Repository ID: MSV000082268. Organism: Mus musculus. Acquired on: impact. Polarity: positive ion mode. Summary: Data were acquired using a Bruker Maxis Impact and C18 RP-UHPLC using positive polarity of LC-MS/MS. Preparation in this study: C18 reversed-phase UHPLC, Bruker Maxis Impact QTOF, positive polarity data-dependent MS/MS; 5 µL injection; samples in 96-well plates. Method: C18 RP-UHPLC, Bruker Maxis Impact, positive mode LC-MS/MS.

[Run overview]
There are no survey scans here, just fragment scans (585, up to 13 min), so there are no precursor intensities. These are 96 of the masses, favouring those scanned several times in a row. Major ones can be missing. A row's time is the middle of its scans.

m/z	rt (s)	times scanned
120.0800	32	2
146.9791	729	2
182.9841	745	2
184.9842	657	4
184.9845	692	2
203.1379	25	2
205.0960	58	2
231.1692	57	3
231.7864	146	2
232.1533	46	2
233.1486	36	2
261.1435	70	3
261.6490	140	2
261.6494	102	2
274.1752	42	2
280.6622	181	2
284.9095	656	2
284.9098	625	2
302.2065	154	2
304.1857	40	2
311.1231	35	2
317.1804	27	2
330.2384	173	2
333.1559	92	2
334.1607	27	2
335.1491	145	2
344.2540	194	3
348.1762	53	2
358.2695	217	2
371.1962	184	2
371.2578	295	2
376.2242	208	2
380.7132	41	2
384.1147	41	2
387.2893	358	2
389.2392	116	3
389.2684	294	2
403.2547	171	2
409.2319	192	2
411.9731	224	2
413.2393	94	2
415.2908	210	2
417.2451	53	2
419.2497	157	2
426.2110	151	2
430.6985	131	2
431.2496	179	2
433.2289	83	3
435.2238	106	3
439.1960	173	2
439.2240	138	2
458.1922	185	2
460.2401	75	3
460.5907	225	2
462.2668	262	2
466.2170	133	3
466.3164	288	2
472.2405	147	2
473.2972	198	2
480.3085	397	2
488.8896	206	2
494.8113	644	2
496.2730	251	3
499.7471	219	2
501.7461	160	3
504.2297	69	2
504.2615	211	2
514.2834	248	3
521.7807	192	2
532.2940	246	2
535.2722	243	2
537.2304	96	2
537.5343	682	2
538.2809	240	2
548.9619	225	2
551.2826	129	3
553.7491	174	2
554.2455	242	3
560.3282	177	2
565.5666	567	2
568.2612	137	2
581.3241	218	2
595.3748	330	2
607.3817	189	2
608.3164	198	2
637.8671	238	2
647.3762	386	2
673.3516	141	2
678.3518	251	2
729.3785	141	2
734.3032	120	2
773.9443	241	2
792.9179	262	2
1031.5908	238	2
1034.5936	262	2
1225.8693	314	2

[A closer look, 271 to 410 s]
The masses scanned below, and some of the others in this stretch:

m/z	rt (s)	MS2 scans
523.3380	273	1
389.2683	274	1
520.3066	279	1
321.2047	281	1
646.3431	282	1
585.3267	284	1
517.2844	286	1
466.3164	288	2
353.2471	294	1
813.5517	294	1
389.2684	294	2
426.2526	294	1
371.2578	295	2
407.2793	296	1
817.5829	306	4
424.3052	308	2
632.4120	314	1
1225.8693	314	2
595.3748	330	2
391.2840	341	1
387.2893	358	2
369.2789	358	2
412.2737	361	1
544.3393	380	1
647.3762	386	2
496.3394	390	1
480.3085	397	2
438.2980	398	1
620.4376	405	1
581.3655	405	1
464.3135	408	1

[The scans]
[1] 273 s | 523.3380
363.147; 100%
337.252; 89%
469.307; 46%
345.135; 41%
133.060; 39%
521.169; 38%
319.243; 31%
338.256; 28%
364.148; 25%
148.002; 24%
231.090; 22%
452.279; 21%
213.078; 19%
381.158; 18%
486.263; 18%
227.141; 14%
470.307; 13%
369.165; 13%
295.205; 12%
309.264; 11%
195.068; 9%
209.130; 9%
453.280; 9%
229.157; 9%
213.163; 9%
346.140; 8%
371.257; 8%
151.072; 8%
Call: The ion is C28H47N2O7+.

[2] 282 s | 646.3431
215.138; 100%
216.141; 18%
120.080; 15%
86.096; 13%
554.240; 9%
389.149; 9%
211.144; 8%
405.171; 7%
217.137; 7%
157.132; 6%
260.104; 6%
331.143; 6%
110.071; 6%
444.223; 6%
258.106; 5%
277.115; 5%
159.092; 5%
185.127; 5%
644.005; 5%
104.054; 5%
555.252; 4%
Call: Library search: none. No confident formula. By mass alone: 86.096 C5H12N+.

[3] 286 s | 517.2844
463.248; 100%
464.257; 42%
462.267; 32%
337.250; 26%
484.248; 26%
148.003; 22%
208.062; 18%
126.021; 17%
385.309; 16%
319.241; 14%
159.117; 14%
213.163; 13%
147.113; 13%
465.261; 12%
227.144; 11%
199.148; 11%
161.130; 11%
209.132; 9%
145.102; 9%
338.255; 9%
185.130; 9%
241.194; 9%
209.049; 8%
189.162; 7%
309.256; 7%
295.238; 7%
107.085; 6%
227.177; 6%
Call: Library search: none. No confident formula. By mass alone: 107.085 C8H11+.

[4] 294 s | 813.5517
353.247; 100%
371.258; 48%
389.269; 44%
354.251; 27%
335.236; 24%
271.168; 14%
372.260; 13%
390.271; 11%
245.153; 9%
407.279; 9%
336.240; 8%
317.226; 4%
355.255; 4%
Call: Tentative composition C48H77O10+. This ion alone may not settle the call.

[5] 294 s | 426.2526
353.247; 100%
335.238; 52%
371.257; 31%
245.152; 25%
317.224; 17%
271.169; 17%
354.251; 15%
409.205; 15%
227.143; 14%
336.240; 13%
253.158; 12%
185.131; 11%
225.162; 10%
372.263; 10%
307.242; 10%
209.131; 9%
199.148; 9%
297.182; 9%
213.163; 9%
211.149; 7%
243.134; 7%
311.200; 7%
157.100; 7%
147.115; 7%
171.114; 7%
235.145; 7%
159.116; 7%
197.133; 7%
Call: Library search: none. No confident formula. By mass alone: 159.116 C12H15+, 157.100 C12H13+.

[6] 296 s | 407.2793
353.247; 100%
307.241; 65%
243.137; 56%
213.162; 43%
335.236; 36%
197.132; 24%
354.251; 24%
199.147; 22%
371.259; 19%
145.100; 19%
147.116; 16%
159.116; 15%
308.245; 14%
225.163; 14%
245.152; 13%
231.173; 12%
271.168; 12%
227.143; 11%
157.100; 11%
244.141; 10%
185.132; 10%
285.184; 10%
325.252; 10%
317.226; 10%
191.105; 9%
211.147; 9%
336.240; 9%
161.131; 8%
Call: 3-alpha-7-beta-12-keto, C24H38O5, [M+H]+, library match (level 2). SMILES CC(CCC(=O)O)C1CCC2C3C(O)CC4CC(O)CCC4(C)C3CC(=O)C12C.
Peak formulas, by exact mass: 145.100: C11H13+ | 147.116: C11H15+ | 157.100: C12H13+ | 159.116: C12H15+ | 161.131: C12H17+ | 185.132: C14H17+ | 191.105: C12H15O2+ | 197.132: C15H17+ | 199.147: C15H19+ | 211.147: C16H19+ | 213.162: C16H21+ | 231.173: C16H23O+ | 245.152: C16H21O2+ | 307.241: C23H31+ | 317.226: C24H29+ | 335.236: C24H31O+

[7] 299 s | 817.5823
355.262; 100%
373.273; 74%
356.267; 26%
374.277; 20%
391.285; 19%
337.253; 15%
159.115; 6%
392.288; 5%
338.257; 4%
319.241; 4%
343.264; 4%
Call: The ion is C48H81O10+. This scan alone may not settle the call.

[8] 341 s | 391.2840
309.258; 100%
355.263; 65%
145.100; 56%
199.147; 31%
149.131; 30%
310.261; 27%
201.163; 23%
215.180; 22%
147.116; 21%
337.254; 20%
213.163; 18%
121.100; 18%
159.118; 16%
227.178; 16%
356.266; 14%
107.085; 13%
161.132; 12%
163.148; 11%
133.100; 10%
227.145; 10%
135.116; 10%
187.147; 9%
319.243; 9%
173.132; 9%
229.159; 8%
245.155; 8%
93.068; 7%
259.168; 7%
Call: Tentatively 12-Ketolithocholic acid, CC(CCC(=O)O)C1CCC2C3CCC4CC(O)CCC4(C)C3CC(=O)C12C (C24H38O4, [M+H]+).

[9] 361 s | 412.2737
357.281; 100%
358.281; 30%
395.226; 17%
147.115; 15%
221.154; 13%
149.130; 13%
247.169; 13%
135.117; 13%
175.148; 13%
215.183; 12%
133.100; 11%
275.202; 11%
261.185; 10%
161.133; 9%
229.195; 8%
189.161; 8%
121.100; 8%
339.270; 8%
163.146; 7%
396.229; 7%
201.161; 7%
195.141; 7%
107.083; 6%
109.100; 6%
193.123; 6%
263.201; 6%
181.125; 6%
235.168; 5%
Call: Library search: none. No confident formula. By mass alone: 135.117 C10H15+, 121.100 C9H13+, 109.100 C8H13+.

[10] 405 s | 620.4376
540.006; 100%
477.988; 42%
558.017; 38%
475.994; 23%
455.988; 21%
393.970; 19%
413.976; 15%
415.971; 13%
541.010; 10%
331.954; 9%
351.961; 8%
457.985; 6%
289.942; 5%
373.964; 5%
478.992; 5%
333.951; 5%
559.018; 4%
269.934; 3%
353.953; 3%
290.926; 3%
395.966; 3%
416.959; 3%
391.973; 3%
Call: Tentative composition C32H62NO10+. The call may need more than this one scan. Much of the strong signal is not assigned to this ion.

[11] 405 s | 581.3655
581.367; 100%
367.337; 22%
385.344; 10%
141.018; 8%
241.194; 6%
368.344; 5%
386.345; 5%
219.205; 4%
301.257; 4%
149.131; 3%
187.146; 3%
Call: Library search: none. No confident formula. By mass alone: 149.131 C11H17+, 141.018 C6H5O4+.

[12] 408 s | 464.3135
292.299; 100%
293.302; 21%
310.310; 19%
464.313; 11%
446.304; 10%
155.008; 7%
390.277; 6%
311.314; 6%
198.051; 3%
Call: A weak lead: LPE O-18:2, C23H46NO6P, [M+H]+. This scan alone may not settle the call. (p = 0.52).
Peak formulas, by exact mass: 292.299: C20H38N+ | 464.313: C23H47NO6P+ precursor

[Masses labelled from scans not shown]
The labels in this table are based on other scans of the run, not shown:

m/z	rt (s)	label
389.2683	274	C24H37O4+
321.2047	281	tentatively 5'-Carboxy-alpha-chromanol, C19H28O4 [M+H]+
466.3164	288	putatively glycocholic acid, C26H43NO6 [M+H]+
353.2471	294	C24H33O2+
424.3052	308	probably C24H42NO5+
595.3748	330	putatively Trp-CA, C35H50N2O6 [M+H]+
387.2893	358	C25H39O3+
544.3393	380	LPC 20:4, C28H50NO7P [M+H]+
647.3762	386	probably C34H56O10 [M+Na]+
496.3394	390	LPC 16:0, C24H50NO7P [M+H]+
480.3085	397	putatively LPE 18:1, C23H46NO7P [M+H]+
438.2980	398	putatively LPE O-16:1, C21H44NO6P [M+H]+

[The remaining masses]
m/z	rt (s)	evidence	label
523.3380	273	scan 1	probably C28H47N2O7+
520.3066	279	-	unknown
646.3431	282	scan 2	unknown
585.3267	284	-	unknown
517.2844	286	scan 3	unknown
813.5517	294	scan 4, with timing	probably [2M+H]+ of the molecule that gives 407.2793 (putatively 3-alpha-7-beta-12-keto)
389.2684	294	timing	probably [M+H-H2O]+ of the molecule that gives 407.2793 (putatively 3-alpha-7-beta-12-keto)
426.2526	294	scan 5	unknown
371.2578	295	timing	probably [M+H-2H2O]+ of the molecule that gives 407.2793 (putatively 3-alpha-7-beta-12-keto)
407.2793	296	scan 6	putatively 3-alpha-7-beta-12-keto, C24H38O5 [M+H]+
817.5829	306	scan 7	probably C48H81O10+
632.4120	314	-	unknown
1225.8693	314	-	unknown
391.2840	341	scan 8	tentatively 12-Ketolithocholic acid, C24H38O4 [M+H]+
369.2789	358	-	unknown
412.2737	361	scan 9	unknown
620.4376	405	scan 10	tentatively C32H62NO10+ (the spectrum may be mixed)
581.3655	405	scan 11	unknown
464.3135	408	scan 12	tentatively LPE O-18:2, C23H46NO6P [M+H]+

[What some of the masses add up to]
- At 296 s, 4 masses probably come from one molecule, putatively 3-alpha-7-beta-12-keto (C24H38O5): 407.2793 [M+H]+, 389.2684 [M+H-H2O]+, 371.2578 [M+H-2H2O]+ and 813.5517 [2M+H]+.